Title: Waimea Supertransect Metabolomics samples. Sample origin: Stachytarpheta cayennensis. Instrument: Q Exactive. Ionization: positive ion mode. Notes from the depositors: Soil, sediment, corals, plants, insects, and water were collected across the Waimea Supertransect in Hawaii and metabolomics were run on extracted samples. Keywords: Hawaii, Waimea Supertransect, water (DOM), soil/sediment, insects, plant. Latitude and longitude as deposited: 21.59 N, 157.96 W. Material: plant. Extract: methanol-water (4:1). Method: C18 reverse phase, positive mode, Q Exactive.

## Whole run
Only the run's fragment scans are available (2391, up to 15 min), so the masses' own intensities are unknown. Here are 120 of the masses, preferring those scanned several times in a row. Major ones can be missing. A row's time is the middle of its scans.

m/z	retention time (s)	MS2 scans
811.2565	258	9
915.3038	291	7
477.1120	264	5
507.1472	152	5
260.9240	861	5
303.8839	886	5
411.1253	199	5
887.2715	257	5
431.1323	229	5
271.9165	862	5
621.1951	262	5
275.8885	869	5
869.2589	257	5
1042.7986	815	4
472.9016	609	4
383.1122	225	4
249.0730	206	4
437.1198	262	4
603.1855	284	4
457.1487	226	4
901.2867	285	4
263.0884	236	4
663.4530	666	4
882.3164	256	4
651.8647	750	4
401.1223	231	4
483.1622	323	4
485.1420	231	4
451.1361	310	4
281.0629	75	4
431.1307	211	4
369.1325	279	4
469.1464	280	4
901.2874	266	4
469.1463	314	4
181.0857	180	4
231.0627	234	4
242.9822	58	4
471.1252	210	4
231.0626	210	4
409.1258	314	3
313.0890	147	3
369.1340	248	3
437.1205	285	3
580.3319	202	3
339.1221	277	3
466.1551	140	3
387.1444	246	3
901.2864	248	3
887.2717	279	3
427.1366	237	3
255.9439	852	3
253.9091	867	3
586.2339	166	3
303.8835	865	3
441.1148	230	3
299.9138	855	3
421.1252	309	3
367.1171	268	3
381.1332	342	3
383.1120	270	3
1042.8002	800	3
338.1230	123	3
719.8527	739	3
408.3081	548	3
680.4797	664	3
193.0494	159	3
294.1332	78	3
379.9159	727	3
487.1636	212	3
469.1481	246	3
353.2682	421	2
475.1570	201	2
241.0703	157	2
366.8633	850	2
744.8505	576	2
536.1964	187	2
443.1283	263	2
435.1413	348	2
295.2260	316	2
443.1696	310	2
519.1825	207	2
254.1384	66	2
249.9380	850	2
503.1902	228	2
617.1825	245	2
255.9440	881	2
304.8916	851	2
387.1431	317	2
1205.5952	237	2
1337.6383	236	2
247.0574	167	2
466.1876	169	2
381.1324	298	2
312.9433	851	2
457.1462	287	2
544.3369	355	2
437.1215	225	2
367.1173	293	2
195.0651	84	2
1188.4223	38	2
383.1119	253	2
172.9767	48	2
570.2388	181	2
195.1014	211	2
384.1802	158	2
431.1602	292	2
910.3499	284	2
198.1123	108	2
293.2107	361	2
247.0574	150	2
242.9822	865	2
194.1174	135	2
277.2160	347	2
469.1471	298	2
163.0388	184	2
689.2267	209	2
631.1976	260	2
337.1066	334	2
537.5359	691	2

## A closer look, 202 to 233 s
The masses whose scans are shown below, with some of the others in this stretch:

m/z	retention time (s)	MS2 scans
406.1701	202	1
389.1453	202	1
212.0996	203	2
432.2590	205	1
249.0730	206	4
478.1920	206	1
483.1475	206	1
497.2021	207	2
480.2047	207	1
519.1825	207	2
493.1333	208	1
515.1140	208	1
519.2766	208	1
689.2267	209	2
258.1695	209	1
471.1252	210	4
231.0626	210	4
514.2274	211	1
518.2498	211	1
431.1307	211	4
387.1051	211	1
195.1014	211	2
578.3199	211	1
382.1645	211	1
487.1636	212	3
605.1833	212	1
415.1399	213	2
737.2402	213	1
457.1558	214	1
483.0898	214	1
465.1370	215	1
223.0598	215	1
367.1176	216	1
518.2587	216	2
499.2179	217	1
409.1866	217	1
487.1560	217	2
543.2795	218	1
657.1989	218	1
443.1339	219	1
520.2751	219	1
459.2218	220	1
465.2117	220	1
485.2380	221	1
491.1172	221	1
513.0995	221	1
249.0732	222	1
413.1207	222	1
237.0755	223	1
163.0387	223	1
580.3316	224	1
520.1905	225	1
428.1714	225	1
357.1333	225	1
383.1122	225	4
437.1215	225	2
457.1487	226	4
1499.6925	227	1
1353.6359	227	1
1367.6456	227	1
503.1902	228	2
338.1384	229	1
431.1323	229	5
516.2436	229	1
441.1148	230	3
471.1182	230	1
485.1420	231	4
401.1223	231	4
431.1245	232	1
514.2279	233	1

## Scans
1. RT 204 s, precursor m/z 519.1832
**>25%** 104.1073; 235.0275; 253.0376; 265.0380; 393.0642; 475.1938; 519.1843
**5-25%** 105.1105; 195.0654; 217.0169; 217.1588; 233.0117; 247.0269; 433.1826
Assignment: Ion formula C24H32NaO11+; adduct and structure open. A better scan would help confirm this.

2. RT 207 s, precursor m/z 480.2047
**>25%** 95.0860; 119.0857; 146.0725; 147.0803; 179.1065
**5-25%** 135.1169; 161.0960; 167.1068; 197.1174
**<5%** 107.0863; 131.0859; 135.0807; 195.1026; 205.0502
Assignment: Ion formula probably C20H34NO12+.
Fragment ions: 95.0860 C7H11+ | 107.0863 C8H11+ | 119.0857 C9H11+ | 131.0859 C10H11+ | 135.1169 C10H15+ | 146.0725 C10H10O+• | 147.0803 C10H11O+ | 161.0960 C11H13O+ | 167.1068 C10H15O2+ | 179.1065 C11H15O2+ | 195.1026 C11H15O3+ | 197.1174 C11H17O3+ | 205.0502 C11H9O4+

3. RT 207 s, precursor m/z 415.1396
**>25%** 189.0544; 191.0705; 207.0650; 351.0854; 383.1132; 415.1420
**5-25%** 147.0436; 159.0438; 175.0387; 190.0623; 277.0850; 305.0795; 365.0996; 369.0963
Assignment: Ion formula probably C22H23O8+. This ion alone may not settle the call.
Fragment ions: 147.0436 C9H7O2+ | 159.0438 C10H7O2+ | 175.0387 C10H7O3+ | 189.0544 C11H9O3+ | 190.0623 C11H10O3+• | 191.0705 C11H11O3+ | 207.0650 C11H11O4+ | 369.0963 C20H17O7+ (loss of C2H6O) | 383.1132 C21H19O7+ (loss of CH4O) | 415.1420 precursor

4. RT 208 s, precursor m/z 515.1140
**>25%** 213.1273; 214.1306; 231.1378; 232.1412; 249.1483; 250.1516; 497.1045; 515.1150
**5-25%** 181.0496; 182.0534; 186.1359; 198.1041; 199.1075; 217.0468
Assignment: Ion formula probably C23H24NaO12+. This ion alone may not settle the call.

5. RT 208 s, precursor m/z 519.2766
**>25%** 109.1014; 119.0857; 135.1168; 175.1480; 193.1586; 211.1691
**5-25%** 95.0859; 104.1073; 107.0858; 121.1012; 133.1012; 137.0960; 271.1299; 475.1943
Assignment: By mass alone: 137.0960 C9H13O+, 135.1168 C10H15+, 133.1012 C10H13+, 121.1012 C9H13+, 119.0857 C9H11+, 109.1014 C8H13+, 107.0858 C8H11+, 104.1073 C5H14NO+, 95.0859 C7H11+. Ranked ion formulas (unconfirmed): C29H43O6S+, score 0.30; C23H44NaO11+, score 0.17; C32H40ClN2O2+, score 0.12. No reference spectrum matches.

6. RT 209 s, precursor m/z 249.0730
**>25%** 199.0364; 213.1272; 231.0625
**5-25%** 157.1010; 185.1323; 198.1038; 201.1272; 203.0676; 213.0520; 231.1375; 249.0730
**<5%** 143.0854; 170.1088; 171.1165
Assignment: Ion formula probably C11H14NaO5+. This ion alone may not settle the call.
Fragment ions: 203.0676 C10H12NaO3+ (loss of CH2O2) | 231.0625 C11H12NaO4+ (loss of H2O) | 249.0730 precursor

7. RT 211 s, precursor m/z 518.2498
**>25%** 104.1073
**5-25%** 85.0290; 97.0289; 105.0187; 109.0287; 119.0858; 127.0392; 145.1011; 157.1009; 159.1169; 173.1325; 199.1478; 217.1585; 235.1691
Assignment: By mass alone: 173.1325 C13H17+, 159.1169 C12H15+, 157.1009 C12H13+, 145.1011 C11H13+, 127.0392 C6H7O3+, 119.0858 C9H11+, 109.0287 C6H5O2+, 105.0187 C3H5O4+, 104.1073 C5H14NO+, 97.0289 C5H5O2+, 85.0290 C4H5O2+. Often a marker: 104.1073 (choline); isomers are possible. Ranked ion formulas (unconfirmed): C26H36N3O8+, score 0.13; C24H41NO9P+, score 0.10. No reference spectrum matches.

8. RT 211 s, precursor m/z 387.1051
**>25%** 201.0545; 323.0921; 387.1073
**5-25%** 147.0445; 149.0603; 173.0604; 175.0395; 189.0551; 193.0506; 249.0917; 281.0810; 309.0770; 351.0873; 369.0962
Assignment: Mass differences fit H2O to 369.0962. No formula scored well. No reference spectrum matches.

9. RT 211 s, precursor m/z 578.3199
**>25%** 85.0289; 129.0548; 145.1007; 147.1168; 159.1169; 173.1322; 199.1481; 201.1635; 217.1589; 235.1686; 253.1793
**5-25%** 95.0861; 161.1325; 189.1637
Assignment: By mass alone: 173.1322 C13H17+, 161.1325 C12H17+, 159.1169 C12H15+, 147.1168 C11H15+, 129.0548 C6H9O3+, 95.0861 C7H11+, 85.0289 C4H5O2+. No formula scored well. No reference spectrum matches.

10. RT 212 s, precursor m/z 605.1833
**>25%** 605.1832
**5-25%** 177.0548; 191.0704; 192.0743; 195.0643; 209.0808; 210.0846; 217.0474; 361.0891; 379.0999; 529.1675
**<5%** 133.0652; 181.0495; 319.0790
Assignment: Ion C27H34NaO14+, likely [M+Na]+ of C27H34O14; structure open. A better scan would help confirm this.
Fragment ions: 133.0652 C9H9O+ | 177.0548 C10H9O3+ | 181.0495 C9H9O4+ | 191.0704 C11H11O3+ | 209.0808 C11H13O4+ | 217.0474 C10H10NaO4+ | 319.0790 C14H16NaO7+ | 361.0891 C16H18NaO8+ | 379.0999 C16H20NaO9+ | 529.1675 C25H30NaO11+ (loss of C2H4O3) | 605.1832 precursor

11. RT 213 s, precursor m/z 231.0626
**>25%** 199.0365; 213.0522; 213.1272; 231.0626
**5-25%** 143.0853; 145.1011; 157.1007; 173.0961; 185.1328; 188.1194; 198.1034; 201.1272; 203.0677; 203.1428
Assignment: Ion C11H12NaO4+, likely [M+Na]+ of C11H12O4; structure open.
Fragment ions: 199.0365 C10H8NaO3+ (loss of CH4O) | 203.0677 C10H12NaO3+ (loss of CO) | 213.0522 C11H10NaO3+ (loss of H2O) | 231.0626 precursor

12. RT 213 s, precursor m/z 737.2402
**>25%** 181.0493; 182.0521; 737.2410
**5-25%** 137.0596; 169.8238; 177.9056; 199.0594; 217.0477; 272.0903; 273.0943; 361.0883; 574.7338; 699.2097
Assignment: Ion C36H42NaO15+, likely [M+Na]+ of C36H42O15; structure open.
Fragment ions: 137.0596 C8H9O2+ | 181.0493 C9H9O4+ | 199.0594 C9H11O5+ | 217.0477 C10H10NaO4+ | 272.0903 C12H16O7+• | 273.0943 C10H18NaO7+ | 737.2410 precursor

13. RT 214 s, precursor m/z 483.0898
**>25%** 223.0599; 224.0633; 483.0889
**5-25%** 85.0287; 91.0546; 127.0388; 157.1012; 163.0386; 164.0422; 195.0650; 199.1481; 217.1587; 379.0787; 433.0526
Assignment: By mass alone: 157.1012 C12H13+, 127.0388 C6H7O3+, 91.0546 C7H7+, 85.0287 C4H5O2+. No formula scored well. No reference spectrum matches.

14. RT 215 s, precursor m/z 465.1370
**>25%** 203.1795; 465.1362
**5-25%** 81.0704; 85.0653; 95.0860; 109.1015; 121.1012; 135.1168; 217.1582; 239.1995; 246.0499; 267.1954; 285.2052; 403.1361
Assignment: By mass alone: 135.1168 C10H15+, 121.1012 C9H13+, 109.1015 C8H13+, 95.0860 C7H11+, 85.0653 C5H9O+, 81.0704 C6H9+. No formula scored well. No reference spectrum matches.

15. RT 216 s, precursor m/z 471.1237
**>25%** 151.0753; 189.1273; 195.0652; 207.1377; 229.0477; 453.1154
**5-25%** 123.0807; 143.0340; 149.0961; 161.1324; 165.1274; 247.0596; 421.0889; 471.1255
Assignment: By mass alone: 165.1274 C11H17O+, 161.1324 C12H17+, 149.0961 C10H13O+, 143.0340 C6H7O4+, 123.0807 C8H11O+. No formula scored well. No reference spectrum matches.

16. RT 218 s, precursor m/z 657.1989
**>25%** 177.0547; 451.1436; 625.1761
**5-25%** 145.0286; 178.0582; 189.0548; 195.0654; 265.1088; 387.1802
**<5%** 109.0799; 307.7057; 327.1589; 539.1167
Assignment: No formula scored well. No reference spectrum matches.

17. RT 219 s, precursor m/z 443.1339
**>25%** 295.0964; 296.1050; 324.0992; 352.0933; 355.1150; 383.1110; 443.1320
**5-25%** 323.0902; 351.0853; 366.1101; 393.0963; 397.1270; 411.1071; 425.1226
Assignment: Ion formula probably C23H23O9+.

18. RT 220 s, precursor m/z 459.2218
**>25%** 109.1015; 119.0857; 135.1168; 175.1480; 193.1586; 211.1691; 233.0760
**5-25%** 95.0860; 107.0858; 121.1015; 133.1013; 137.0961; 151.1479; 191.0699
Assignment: [M+H]+ of C22H34O10; a weak lead is CC1=CC(=O)CC(C)(C)C1CCC(C)OC1OC(COC(=O)CC(=O)O)C(O)C(O)C1O or something close to it. Class: Fatty Acyls.
Fragment ions: 95.0860 C7H11+ | 107.0858 C8H11+ | 109.1015 C8H13+ | 119.0857 C9H11+ | 121.1015 C9H13+ | 133.1013 C10H13+ | 135.1168 C10H15+ | 137.0961 C9H13O+ | 151.1479 C11H19+ | 175.1480 C13H19+ | 191.0699 C11H11O3+ | 193.1586 C13H21O+ | 211.1691 C13H23O2+

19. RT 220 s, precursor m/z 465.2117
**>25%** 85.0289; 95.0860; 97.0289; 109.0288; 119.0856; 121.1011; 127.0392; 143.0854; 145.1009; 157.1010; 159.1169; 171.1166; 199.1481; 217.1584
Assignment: Ranked ion formulas (unconfirmed): C24H33O9+, score 0.90. The first would be C24H32O9 as [M+H]+. Under C24H33O9+: fragments: 217.1584 C15H21O+, 199.1481 C15H19+, 171.1166 C13H15+, 159.1169 C12H15+, 157.1010 C12H13+, 145.1009 C11H13+, 143.0854 C11H11+, 127.0392 C6H7O3+, 121.1011 C9H13+, 119.0856 C9H11+, 109.0288 C6H5O2+, 97.0289 C5H5O2+, 95.0860 C7H11+, 85.0289 C4H5O2+. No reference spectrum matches.

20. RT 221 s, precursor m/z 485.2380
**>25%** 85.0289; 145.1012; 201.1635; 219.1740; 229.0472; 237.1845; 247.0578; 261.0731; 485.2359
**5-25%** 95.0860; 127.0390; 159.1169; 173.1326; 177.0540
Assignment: Ion formula C24H37O10+; adduct and structure open. This ion alone may not settle the call.
Fragment ions: 85.0289 C4H5O2+ | 95.0860 C7H11+ | 127.0390 C6H7O3+ | 145.1012 C11H13+ | 159.1169 C12H15+ | 173.1326 C13H17+ | 177.0540 C10H9O3+ | 201.1635 C15H21+ | 219.1740 C15H23O+ | 237.1845 C15H25O2+ | 485.2359 precursor

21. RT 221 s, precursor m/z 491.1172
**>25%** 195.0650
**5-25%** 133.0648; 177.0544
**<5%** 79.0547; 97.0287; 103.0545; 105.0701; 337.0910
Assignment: Ion formula probably C23H23O12+. This ion alone may not settle the call.
Fragment ions: 105.0701 C8H9+ | 133.0648 C9H9O+ | 177.0544 C10H9O3+ | 195.0650 C10H11O4+

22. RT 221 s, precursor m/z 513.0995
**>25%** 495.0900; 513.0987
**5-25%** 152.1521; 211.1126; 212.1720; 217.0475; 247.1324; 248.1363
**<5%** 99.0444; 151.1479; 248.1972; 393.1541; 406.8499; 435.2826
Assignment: Ion formula probably C23H22NaO12+.
Fragment ions: 99.0444 C5H7O2+ | 211.1126 C15H15O+ | 217.0475 C10H10NaO4+ | 247.1324 C15H19O3+ | 495.0900 C23H20NaO11+ (loss of H2O) | 513.0987 precursor

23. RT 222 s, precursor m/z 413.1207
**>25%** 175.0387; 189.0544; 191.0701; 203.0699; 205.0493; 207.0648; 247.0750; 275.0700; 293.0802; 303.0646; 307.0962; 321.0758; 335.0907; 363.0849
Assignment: Ion formula C22H21O8+; adduct and structure open.
Fragment ions: 175.0387 C10H7O3+ | 189.0544 C11H9O3+ | 191.0701 C11H11O3+ | 203.0699 C12H11O3+ | 205.0493 C11H9O4+ | 207.0648 C11H11O4+ | 247.0750 C17H11O2+ | 275.0700 C18H11O3+ | 303.0646 C19H11O4+ | 307.0962 C19H15O4+ | 321.0758 C19H13O5+ (loss of C3H8O3)

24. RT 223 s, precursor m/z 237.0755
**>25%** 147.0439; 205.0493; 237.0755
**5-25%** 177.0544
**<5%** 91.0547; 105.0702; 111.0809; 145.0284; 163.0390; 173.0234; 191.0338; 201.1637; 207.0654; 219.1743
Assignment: Ion formula C12H13O5+; adduct and structure open.
Fragment ions: 91.0547 C7H7+ | 105.0702 C8H9+ | 145.0284 C9H5O2+ (loss of C3H8O3) | 147.0439 C9H7O2+ (loss of C3H6O3) | 163.0390 C9H7O3+ (loss of C3H6O2) | 177.0544 C10H9O3+ (loss of C2H4O2) | 191.0338 C10H7O4+ (loss of C2H6O) | 205.0493 C11H9O4+ (loss of CH4O) | 207.0654 C11H11O4+ (loss of CH2O) | 237.0755 precursor

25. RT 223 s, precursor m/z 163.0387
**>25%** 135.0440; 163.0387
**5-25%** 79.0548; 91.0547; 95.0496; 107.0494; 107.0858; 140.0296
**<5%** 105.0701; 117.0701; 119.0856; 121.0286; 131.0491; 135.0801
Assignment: Ion formula C9H7O3+; adduct and structure open.
Fragment ions: 79.0548 C6H7+ (loss of C3O3) | 91.0547 C7H7+ (loss of C2O3) | 107.0494 C7H7O+ (loss of C2O2) | 121.0286 C7H5O2+ (loss of C2H2O) | 135.0440 C8H7O2+ (loss of CO) | 163.0387 precursor

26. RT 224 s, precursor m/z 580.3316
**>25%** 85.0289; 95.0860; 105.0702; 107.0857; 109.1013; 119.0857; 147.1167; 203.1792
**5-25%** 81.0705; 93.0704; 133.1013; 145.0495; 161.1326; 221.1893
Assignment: Ion C27H50NO12+, likely [M+NH4]+ of C27H46O12; structure open. Class: Prenol lipids.
Fragment ions: 81.0705 C6H9+ | 85.0289 C4H5O2+ | 93.0704 C7H9+ | 95.0860 C7H11+ | 105.0702 C8H9+ | 107.0857 C8H11+ | 109.1013 C8H13+ | 119.0857 C9H11+ | 133.1013 C10H13+ | 145.0495 C6H9O4+ | 147.1167 C11H15+ | 161.1326 C12H17+ | 203.1792 C15H23+ | 221.1893 C15H25O+

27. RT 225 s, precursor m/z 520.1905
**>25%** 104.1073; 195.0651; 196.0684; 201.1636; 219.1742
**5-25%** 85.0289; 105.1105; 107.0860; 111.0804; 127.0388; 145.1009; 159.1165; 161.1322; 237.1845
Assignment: By mass alone: 161.1322 C12H17+, 159.1165 C12H15+, 145.1009 C11H13+, 127.0388 C6H7O3+, 111.0804 C7H11O+, 107.0860 C8H11+, 104.1073 C5H14NO+, 85.0289 C4H5O2+. Often a marker: 104.1073 (choline); isomers are possible. No formula scored well. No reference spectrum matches.

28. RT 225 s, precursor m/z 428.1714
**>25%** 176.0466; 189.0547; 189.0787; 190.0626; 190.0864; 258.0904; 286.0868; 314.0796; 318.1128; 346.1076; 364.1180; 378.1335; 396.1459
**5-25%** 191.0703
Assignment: Probably not a sample metabolite as such: calcium adduct ion, CaC17H30N3O7+.

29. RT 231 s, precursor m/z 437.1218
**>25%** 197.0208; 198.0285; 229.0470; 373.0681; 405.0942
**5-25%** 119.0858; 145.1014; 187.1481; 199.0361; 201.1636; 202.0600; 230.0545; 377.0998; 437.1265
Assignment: Ion C22H22NaO8+, likely [M+Na]+ of C22H22O8; structure open.
Fragment ions: 119.0858 C9H11+ | 145.1014 C11H13+ | 187.1481 C14H19+ | 197.0208 C10H6NaO3+ | 198.0285 C10H7NaO3+• | 199.0361 C10H8NaO3+ | 229.0470 C11H10NaO4+ | 230.0545 C11H11NaO4+• | 377.0998 C20H18NaO6+ (loss of C2H4O2) | 405.0942 C21H18NaO7+ (loss of CH4O)

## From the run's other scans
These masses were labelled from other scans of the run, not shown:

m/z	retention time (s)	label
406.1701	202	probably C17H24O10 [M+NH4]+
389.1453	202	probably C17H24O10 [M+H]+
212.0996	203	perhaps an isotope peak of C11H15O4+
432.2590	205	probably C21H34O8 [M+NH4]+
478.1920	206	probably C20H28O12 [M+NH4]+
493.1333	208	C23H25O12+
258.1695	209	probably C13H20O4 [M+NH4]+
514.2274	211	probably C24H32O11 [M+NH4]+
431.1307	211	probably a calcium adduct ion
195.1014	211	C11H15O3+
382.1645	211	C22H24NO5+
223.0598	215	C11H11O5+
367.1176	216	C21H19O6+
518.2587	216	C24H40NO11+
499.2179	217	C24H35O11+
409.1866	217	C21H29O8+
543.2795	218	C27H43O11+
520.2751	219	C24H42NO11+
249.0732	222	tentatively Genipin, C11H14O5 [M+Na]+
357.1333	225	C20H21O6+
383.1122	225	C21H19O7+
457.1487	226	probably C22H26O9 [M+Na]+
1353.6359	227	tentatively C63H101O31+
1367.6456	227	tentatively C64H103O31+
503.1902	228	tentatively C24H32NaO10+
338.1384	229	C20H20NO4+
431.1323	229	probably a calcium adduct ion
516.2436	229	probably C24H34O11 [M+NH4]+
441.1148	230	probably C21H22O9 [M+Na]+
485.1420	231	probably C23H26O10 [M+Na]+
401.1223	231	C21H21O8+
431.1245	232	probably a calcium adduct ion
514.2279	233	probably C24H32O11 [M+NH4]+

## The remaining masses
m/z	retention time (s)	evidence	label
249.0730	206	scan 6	tentatively C11H14NaO5+
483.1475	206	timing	probably [M+Na]+ of the molecule that gives 478.1920 (C20H28O12)
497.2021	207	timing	probably [M+H]+ of the molecule that gives 514.2274 (C24H32O11)
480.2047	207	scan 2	tentatively C20H34NO12+
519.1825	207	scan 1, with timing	probably [M+Na]+ of the molecule that gives 514.2274 (C24H32O11)
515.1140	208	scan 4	tentatively C23H24NaO12+
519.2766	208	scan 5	unknown
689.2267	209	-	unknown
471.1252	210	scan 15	unknown
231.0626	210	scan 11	probably C11H12O4 [M+Na]+
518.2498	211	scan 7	unknown
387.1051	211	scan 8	unknown
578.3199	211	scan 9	unknown
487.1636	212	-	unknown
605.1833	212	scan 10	probably C27H34O14 [M+Na]+
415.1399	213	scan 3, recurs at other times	tentatively C22H23O8+ (perhaps background, or a peak's tail)
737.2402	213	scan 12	probably C36H42O15 [M+Na]+
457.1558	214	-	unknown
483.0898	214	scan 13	unknown
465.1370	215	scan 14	unknown
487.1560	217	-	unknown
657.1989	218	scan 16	unknown
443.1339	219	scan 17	tentatively C23H23O9+
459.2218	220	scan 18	tentatively CC1=CC(=O)CC(C)(C)C1CCC(C)OC1OC(COC(=O)CC(=O)O)C(O)C(O)C1O or an isomer, C22H34O10 [M+H]+
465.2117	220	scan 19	unknown
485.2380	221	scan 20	probably C24H37O10+
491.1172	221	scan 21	tentatively C23H23O12+
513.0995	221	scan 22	tentatively C23H22NaO12+
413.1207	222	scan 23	C22H21O8+
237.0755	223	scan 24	C12H13O5+
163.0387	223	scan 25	C9H7O3+
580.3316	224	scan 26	probably C27H46O12 [M+NH4]+
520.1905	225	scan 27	unknown
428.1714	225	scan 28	probably a calcium adduct ion
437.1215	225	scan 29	probably C22H22O8 [M+Na]+
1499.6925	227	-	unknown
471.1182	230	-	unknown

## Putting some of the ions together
- At 206 s, 2 masses probably come from one molecule, C20H28O12: 478.1920 [M+NH4]+ and 483.1475 [M+Na]+.
- At 211 s, 3 masses probably come from one molecule, C24H32O11: 514.2274 [M+NH4]+, 497.2021 [M+H]+ and 519.1825 [M+Na]+.